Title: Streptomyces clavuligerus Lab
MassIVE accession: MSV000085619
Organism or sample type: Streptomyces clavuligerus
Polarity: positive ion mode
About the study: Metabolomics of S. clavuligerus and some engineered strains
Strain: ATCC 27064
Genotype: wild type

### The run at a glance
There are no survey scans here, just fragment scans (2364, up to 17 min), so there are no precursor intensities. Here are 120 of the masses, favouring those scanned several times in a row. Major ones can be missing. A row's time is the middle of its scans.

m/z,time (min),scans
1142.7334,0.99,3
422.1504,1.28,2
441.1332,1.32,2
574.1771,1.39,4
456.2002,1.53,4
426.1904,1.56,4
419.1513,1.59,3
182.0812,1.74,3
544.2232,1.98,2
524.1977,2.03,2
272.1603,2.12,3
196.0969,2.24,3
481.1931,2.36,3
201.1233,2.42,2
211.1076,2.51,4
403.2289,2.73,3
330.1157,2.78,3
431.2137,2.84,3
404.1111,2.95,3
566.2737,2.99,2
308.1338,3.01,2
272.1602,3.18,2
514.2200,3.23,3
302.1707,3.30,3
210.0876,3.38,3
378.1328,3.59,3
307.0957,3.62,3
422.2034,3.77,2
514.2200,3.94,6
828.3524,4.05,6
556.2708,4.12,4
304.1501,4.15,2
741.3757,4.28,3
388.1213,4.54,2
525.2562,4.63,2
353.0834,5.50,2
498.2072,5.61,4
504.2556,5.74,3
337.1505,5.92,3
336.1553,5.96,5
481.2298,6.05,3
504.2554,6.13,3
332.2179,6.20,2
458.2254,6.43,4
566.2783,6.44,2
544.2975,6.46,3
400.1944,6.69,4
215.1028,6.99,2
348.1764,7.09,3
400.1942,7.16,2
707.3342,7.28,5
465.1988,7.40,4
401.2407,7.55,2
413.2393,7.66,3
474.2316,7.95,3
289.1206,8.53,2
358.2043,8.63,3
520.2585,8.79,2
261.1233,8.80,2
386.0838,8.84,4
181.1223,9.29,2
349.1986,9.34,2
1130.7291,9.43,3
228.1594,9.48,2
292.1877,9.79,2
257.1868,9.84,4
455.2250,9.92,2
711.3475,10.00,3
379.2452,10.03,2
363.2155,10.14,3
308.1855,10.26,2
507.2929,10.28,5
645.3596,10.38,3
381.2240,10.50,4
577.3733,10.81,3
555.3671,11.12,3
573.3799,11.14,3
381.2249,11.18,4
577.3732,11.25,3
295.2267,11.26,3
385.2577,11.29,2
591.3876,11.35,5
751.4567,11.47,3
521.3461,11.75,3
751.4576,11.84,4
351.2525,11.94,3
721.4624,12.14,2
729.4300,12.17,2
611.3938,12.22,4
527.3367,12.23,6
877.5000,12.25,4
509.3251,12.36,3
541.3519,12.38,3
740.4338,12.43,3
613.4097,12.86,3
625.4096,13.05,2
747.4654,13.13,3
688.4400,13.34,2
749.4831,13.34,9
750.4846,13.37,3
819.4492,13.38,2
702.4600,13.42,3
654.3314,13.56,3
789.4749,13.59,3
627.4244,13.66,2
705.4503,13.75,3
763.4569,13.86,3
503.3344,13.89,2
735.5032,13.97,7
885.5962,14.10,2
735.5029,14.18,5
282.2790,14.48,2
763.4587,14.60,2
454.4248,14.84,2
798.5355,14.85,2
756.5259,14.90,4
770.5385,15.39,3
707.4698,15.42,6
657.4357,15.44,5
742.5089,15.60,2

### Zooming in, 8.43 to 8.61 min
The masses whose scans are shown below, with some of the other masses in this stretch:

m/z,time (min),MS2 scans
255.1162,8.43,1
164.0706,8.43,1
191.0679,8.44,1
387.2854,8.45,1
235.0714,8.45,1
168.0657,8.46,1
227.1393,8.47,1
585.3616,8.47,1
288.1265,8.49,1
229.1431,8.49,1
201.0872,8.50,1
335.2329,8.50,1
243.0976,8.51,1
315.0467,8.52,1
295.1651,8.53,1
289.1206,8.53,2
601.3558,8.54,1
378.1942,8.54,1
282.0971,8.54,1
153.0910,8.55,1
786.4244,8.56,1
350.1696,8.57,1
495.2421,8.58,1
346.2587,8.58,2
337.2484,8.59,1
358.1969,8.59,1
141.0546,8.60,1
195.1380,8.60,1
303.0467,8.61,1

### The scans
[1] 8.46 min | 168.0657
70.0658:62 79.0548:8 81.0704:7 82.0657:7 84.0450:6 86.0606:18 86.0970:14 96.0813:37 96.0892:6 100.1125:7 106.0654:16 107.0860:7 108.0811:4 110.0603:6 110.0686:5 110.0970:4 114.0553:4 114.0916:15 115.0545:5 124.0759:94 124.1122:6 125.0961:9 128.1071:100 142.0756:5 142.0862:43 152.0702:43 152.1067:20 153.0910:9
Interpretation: Ion C8H10NO3+, likely [M+H]+ of C8H9NO3; structure open.

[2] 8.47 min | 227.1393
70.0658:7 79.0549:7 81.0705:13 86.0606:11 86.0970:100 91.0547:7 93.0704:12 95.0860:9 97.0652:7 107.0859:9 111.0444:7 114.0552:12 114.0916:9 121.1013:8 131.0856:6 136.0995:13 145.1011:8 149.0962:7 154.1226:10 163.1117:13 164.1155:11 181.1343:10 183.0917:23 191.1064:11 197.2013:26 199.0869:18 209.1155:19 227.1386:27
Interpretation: Ion C11H19N2O3+, likely [M+H]+ of C11H18N2O3; structure open. A better scan would help confirm this.
Annotated peaks:
m/z 70.0658 C4H8N+ (C7H11NO3 lost)
m/z 79.0549 C6H7+ (C5H12N2O3 lost)
m/z 81.0705 C6H9+ (C5H10N2O3 lost)
m/z 86.0606 C4H8NO+ (C7H11NO2 lost)
m/z 86.0970 C5H12N+ (C6H7NO3 lost)
m/z 91.0547 C7H7+ (C4H12N2O3 lost)
m/z 93.0704 C7H9+ (C4H10N2O3 lost)
m/z 95.0860 C7H11+ (C4H8N2O3 lost)
m/z 97.0652 C6H9O+ (C5H10N2O2 lost)
m/z 107.0859 C8H11+ (C3H8N2O3 lost)
m/z 111.0444 C6H7O2+ (C5H12N2O lost)
m/z 114.0552 C5H8NO2+ (C6H11NO lost)
m/z 114.0916 C6H12NO+ (C5H7NO2 lost)
m/z 121.1013 C9H13+ (C2H6N2O3 lost)
m/z 131.0856 C10H11+
m/z 136.0995 C8H12N2+•
m/z 149.0962 C10H13O+ (CH6N2O2 lost)
m/z 154.1226 C9H16NO+ (C2H3NO2 lost)
m/z 181.1343 C10H17N2O+ (CH2O2 lost)
m/z 227.1386 precursor
Chance of each structure for C11H18N2O3 [M+H]+:
CC(C)CC1NC(=O)C2C(O)CCN2C1=O (0.06)
cyclo(L-Leu-L-4-Hyp), CC(C)CC1NC(=O)C2CC(O)CN2C1=O (0.05)
CC(C)CC1N=C(O)C2CCC(O)N2C1=O (0.03)
something else (0.86)

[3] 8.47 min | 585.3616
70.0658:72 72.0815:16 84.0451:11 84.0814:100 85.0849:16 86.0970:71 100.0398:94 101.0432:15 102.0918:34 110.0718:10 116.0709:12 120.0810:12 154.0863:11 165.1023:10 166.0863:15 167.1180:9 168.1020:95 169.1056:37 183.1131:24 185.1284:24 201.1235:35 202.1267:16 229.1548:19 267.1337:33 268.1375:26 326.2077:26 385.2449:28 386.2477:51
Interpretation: Likely dehydroxynocardamine, O=C1CCC(O)=NCCCCCN=C(O)CCC(O)=NCCCCCN(O)C(=O)CCC(O)=NCCCCCN1O (C27H48N6O8, [M+H]+).
Annotated peaks:
m/z 70.0658 C4H8N+
m/z 72.0815 C4H10N+
m/z 84.0451 C4H6NO+
m/z 84.0814 C5H10N+
m/z 86.0970 C5H12N+
m/z 100.0398 C4H6NO2+
m/z 102.0918 C5H12NO+
m/z 110.0718 C5H8N3+
m/z 116.0709 C5H10NO2+
m/z 120.0810 C8H10N+
m/z 154.0863 C8H12NO2+
m/z 165.1023 C9H13N2O+
m/z 166.0863 C9H12NO2+
m/z 167.1180 C9H15N2O+
m/z 168.1020 C9H14NO2+
m/z 183.1131 C9H15N2O2+
m/z 185.1284 C9H17N2O2+
m/z 201.1235 C9H17N2O3+
m/z 229.1548 C11H21N2O3+
m/z 267.1337 C13H19N2O4+
m/z 326.2077 C16H28N3O4+
m/z 385.2449 C18H33N4O5+
Chance of each structure for C27H48N6O8 [M+H]+:
dehydroxynocardamine, O=C1CCC(O)=NCCCCCN=C(O)CCC(O)=NCCCCCN(O)C(=O)CCC(O)=NCCCCCN1O (0.76)
O=C1CCC(=O)NCCCCCN(O)C(=O)CCC(=O)NCCCCCNC(=O)CCC(=O)N(O)CCCCCN1 (in silico) (0.05)
something else (0.19)

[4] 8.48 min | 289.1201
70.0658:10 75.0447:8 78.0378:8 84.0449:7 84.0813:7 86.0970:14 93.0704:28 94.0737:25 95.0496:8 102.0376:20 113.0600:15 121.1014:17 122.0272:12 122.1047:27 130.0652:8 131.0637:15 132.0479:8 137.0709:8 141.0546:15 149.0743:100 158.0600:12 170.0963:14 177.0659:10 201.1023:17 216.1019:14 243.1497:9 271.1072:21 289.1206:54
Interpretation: Low-mass fragments fit 170.0963 C12H12N+, 141.0546 C7H9O3+, 137.0709 C7H9N2O+, 130.0652 C9H8N+, 121.1014 C9H13+, 113.0600 C6H9O2+, 95.0496 C6H7O+, 93.0704 C7H9+, 86.0970 C5H12N+, 84.0813 C5H10N+, 84.0449 C4H6NO+. No confident formula. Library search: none.

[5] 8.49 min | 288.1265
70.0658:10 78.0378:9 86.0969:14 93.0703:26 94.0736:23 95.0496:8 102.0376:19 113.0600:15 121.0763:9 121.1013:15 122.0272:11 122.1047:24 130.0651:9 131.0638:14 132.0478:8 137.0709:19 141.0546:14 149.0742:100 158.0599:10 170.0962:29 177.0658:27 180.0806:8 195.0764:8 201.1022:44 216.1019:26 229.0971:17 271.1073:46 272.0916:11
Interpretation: Low-mass fragments fit 170.0962 C12H12N+, 141.0546 C7H9O3+, 130.0651 C9H8N+, 121.1013 C9H13+, 121.0763 C7H9N2+, 113.0600 C6H9O2+, 95.0496 C6H7O+, 93.0703 C7H9+, 86.0969 C5H12N+. No confident formula. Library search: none.

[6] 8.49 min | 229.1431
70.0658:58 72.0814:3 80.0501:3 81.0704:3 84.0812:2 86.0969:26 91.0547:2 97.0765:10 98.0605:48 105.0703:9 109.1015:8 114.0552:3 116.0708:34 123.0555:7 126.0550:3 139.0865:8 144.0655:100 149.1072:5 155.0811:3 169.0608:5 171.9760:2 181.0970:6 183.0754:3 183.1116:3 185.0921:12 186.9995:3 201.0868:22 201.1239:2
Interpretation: Low-mass fragments fit 149.1072 C9H13N2+, 109.1015 C8H13+, 97.0765 C5H9N2+, 86.0969 C5H12N+. No confident formula. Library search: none.

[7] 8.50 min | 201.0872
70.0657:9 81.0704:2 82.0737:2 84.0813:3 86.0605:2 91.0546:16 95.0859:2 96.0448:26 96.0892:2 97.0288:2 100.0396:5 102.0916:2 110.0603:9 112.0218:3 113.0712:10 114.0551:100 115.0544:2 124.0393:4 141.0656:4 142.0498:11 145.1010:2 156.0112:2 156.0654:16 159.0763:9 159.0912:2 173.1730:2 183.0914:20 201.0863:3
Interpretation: Composition C8H13N2O4+; not identified further. Likely class: Carboxylic acids and derivatives.
Annotated peaks:
m/z 70.0657 C4H8N+ (C4H5NO4 lost)
m/z 91.0546 C7H7+ (CH6N2O4 lost)
m/z 96.0448 C5H6NO+ (C3H7NO3 lost)
m/z 100.0396 C4H6NO2+ (C4H7NO2 lost)
m/z 110.0603 C6H8NO+ (C2H5NO3 lost)
m/z 113.0712 C5H9N2O+ (C3H4O3 lost)
m/z 114.0551 C5H8NO2+ (C3H5NO2 lost)
m/z 124.0393 C6H6NO2+ (C2H7NO2 lost)
m/z 141.0656 C6H9N2O2+ (C2H4O2 lost)
m/z 142.0498 C6H8NO3+ (C2H5NO lost)
m/z 156.0654 C7H10NO3+ (CH3NO lost)
m/z 159.0763 C6H11N2O3+ (C2H2O lost)
m/z 201.0863 precursor

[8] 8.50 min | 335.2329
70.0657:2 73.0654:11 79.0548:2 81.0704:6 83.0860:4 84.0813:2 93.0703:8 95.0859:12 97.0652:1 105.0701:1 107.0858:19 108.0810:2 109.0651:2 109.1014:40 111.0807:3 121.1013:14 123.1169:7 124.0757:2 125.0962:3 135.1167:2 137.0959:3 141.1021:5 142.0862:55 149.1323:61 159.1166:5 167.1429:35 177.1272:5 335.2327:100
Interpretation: Ion C19H31N2O3+, likely [M+H]+ of C19H30N2O3; structure open.
Annotated peaks:
m/z 73.0654 C4H9O+
m/z 81.0704 C6H9+
m/z 83.0860 C6H11+
m/z 93.0703 C7H9+
m/z 95.0859 C7H11+
m/z 107.0858 C8H11+
m/z 109.1014 C8H13+
m/z 111.0807 C7H11O+
m/z 121.1013 C9H13+
m/z 123.1169 C9H15+
m/z 125.0962 C8H13O+
m/z 137.0959 C9H13O+ (C10H18N2O2 lost)
m/z 141.1021 C7H13N2O+ (C12H18O2 lost)
m/z 142.0862 C7H12NO2+ (C12H19NO lost)
m/z 149.1323 C11H17+ (C8H14N2O3 lost)
m/z 159.1166 C12H15+ (C7H16N2O3 lost)
m/z 167.1429 C11H19O+ (C8H12N2O2 lost)
m/z 177.1272 C12H17O+ (C7H14N2O2 lost)
m/z 335.2327 precursor

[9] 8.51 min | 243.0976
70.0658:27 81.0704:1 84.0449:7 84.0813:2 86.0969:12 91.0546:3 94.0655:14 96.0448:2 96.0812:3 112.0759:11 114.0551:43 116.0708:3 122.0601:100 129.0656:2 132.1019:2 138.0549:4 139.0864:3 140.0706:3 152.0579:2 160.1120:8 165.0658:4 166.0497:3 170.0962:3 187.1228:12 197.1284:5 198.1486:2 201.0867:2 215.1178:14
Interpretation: Composition C10H15N2O5+; not identified further.
Annotated peaks:
m/z 70.0658 C4H8N+ (C6H7NO5 lost)
m/z 84.0449 C4H6NO+ (C6H9NO4 lost)
m/z 86.0969 C5H12N+ (C5H3NO5 lost)
m/z 94.0655 C6H8N+ (C4H7NO5 lost)
m/z 112.0759 C6H10NO+ (C4H5NO4 lost)
m/z 114.0551 C5H8NO2+ (C5H7NO3 lost)
m/z 122.0601 C7H8NO+ (C3H7NO4 lost)
m/z 138.0549 C7H8NO2+ (C3H7NO3 lost)
m/z 165.0658 C8H9N2O2+ (C2H6O3 lost)

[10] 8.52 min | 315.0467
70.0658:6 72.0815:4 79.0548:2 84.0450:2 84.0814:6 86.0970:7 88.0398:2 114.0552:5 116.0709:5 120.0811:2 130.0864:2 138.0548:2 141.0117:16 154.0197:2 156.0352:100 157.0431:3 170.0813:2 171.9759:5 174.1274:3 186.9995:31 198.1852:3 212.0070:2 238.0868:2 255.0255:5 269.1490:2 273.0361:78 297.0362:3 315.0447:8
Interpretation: Precursor loses C2H2O to 273.0361. Formula candidates: C12H15N2O4S2+ 0.75. The first would be C12H14N2O4S2 as [M+H]+. If C12H15N2O4S2+: peaks explained: 273.0361 C10H13N2O3S2+, 255.0255 C10H11N2O2S2+, 186.9995 C6H7N2OS2+, 141.0117 C5H5N2OS+, 116.0709 C5H10NO2+, 114.0552 C5H8NO2+, 84.0814 C5H10N+, 72.0815 C4H10N+, 70.0658 C4H8N+. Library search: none.

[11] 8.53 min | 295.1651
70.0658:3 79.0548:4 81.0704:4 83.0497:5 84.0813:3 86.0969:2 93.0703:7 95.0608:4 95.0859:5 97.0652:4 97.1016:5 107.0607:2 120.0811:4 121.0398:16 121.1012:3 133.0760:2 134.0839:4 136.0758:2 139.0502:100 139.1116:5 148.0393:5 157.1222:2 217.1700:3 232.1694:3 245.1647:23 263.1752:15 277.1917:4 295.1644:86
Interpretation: Formula only (level 4): C15H22N2O4, [M+H]+.
Annotated peaks:
m/z 79.0548 C6H7+
m/z 83.0497 C5H7O+
m/z 93.0703 C7H9+
m/z 95.0859 C7H11+
m/z 97.1016 C7H13+ (C8H10N2O4 lost)
m/z 121.0398 C6H5N2O+ (C9H18O3 lost)
m/z 139.0502 C6H7N2O2+ (C9H16O2 lost)
m/z 139.1116 C9H15O+ (C6H8N2O3 lost)
m/z 148.0393 C8H6NO2+ (C7H17NO2 lost)
m/z 295.1644 precursor

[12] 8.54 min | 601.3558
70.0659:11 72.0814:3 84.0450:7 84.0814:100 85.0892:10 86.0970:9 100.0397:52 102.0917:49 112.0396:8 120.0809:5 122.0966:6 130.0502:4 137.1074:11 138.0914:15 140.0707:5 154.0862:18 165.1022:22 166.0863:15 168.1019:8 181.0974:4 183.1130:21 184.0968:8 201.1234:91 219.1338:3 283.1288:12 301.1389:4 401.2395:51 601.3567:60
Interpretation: [M+H]+ of deferrioxamine E (C27H48N6O9); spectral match. C1CCCCN(O)C(=O)CCC(=O)NCCCCCN(O)C(=O)CCC(=O)NCCCCCN(O)C(=O)CCC(=O)N1.
Annotated peaks:
m/z 70.0659 C4H8N+
m/z 84.0450 C4H6NO+
m/z 84.0814 C5H10N+
m/z 86.0970 C5H12N+
m/z 100.0397 C4H6NO2+
m/z 102.0917 C5H12NO+
m/z 112.0396 C5H6NO2+
m/z 120.0809 C8H10N+
m/z 122.0966 C8H12N+
m/z 130.0502 C5H8NO3+
m/z 137.1074 C8H13N2+
m/z 138.0914 C8H12NO+
m/z 140.0707 C7H10NO2+
m/z 154.0862 C8H12NO2+
m/z 165.1022 C9H13N2O+
m/z 166.0863 C9H12NO2+
m/z 168.1019 C9H14NO2+
m/z 183.1130 C9H15N2O2+
m/z 184.0968 C9H14NO3+
m/z 201.1234 C9H17N2O3+
m/z 219.1338 C9H19N2O4+
m/z 283.1288 C13H19N2O5+
m/z 301.1389 C13H21N2O6+
m/z 401.2395 C18H33N4O6+
m/z 601.3567 precursor

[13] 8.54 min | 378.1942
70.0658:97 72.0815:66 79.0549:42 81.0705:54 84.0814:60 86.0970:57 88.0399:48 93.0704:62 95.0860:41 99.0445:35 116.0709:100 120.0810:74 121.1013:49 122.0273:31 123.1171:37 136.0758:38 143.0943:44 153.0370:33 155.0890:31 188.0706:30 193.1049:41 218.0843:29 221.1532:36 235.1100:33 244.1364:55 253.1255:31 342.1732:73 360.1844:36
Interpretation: Precursor loses H2O to 360.1844, 2 H2O to 342.1732. Low-mass fragments fit 136.0758 C8H10NO+, 123.1171 C9H15+, 121.1013 C9H13+, 120.0810 C8H10N+, 116.0709 C5H10NO2+, 99.0445 C5H7O2+, 95.0860 C7H11+, 93.0704 C7H9+, 88.0399 C3H6NO2+, 86.0970 C5H12N+. No confident formula. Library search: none.

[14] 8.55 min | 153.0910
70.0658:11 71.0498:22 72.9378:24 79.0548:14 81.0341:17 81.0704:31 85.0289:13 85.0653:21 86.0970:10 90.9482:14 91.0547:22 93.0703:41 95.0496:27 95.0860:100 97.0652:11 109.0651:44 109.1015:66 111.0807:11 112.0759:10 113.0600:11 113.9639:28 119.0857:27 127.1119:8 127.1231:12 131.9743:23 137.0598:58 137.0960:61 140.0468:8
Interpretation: Precursor loses C2H2O to 111.0807, CO2 to 109.1015, C2H4O2 to 93.0703, C5H8 to 85.0289. Low-mass fragments fit 137.0960 C9H13O+, 137.0598 C8H9O2+, 119.0857 C9H11+, 113.0600 C6H9O2+, 112.0759 C6H10NO+, 111.0807 C7H11O+, 109.1015 C8H13+, 109.0651 C7H9O+, 97.0652 C6H9O+, 95.0860 C7H11+, 95.0496 C6H7O+, 93.0703 C7H9+, 91.0547 C7H7+, 85.0653 C5H9O+, 85.0289 C4H5O2+, 81.0704 C6H9+. No confident formula. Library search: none.

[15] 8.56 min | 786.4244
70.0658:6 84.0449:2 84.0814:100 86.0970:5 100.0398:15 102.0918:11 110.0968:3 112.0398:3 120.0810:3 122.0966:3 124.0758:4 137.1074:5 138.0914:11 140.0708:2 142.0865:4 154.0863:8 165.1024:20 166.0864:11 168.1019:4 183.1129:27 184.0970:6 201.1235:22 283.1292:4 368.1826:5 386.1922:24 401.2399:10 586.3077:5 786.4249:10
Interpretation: Low-mass fragments fit 166.0864 C9H12NO2+, 165.1024 C9H13N2O+, 154.0863 C8H12NO2+, 138.0914 C8H12NO+, 102.0918 C5H12NO+, 100.0398 C4H6NO2+. No confident formula. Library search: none.

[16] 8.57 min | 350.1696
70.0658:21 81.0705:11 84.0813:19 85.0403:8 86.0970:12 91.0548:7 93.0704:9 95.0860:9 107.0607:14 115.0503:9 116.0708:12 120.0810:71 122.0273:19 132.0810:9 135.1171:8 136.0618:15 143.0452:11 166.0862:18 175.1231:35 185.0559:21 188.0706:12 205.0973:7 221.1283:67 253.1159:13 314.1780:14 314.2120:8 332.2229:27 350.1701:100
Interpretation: Precursor loses C5H7NO3 to 221.1283. Low-mass fragments fit 143.0452 C5H7N2O3+, 136.0618 C5H6N5+, 135.1171 C10H15+, 132.0810 C9H10N+, 120.0810 C8H10N+, 116.0708 C5H10NO2+, 115.0503 C4H7N2O2+, 107.0607 C6H7N2+, 95.0860 C7H11+, 93.0704 C7H9+, 91.0548 C7H7+, 86.0970 C5H12N+, 84.0813 C5H10N+. No confident formula. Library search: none.

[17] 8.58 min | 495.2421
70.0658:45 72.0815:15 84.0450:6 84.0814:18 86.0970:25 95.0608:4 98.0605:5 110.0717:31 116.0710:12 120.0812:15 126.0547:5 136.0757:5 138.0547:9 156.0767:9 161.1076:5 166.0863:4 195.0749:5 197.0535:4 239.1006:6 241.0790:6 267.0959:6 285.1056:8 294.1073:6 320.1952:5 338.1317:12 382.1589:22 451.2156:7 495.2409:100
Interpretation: Low-mass fragments fit 161.1076 C10H13N2+, 156.0767 C6H10N3O2+, 138.0547 C7H8NO2+, 136.0757 C8H10NO+, 126.0547 C6H8NO2+, 120.0812 C8H10N+, 116.0710 C5H10NO2+, 110.0717 C5H8N3+, 98.0605 C5H8NO+, 95.0608 C5H7N2+, 84.0450 C4H6NO+. No confident formula. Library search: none.

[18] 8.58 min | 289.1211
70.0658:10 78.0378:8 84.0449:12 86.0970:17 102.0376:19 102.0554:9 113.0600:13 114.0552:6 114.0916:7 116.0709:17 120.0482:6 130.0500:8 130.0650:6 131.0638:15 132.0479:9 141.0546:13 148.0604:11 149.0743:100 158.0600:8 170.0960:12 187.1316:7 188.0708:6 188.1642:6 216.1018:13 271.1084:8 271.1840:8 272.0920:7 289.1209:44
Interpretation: Formula candidates: C12H21N2O4S+ 0.88. The first would be C12H20N2O4S as [M+H]+. If C12H21N2O4S+: fragments: 188.0708 C11H10NO2+, 158.0600 C10H8NO+, 149.0743 C5H13N2OS+, 148.0604 C5H10NO4+, 141.0546 C7H9O3+, 132.0479 C5H10NOS+, 131.0638 C5H11N2S+, 130.0650 C9H8N+, 130.0500 C5H8NO3+, 120.0482 C4H10NOS+, 116.0709 C5H10NO2+, 114.0916 C6H12NO+, 114.0552 C5H8NO2+, 113.0600 C6H9O2+, 102.0554 C4H8NO2+, 102.0376 C4H8NS+, 86.0970 C5H12N+, 84.0449 C4H6NO+, 78.0378 C2H8NS+, 70.0658 C4H8N+. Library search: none.

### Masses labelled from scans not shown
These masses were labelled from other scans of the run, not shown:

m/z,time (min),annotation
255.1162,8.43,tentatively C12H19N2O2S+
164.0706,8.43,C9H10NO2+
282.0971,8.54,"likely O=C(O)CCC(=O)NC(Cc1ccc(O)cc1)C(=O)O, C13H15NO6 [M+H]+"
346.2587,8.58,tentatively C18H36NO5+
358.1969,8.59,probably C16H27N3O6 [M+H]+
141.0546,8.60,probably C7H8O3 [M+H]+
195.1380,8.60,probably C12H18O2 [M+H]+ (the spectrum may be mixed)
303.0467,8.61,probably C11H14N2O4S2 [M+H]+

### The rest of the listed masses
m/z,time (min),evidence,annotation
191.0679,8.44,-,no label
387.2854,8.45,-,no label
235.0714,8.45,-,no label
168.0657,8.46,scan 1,probably C8H9NO3 [M+H]+
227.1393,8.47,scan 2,probably C11H18N2O3 [M+H]+
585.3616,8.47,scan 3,"likely dehydroxynocardamine, C27H48N6O8 [M+H]+"
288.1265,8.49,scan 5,no label
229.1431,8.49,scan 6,no label
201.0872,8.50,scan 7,C8H13N2O4+
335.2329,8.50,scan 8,probably C19H30N2O3 [M+H]+
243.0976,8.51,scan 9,C10H15N2O5+
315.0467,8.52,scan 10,no label
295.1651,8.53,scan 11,probably C15H22N2O4 [M+H]+
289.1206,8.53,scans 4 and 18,no label
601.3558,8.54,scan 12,"putatively deferrioxamine E, C27H48N6O9 [M+H]+"
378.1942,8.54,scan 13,no label
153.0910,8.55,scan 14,no label
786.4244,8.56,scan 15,no label
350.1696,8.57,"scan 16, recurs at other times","no label (perhaps background, or a peak's tail)"
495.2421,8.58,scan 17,no label
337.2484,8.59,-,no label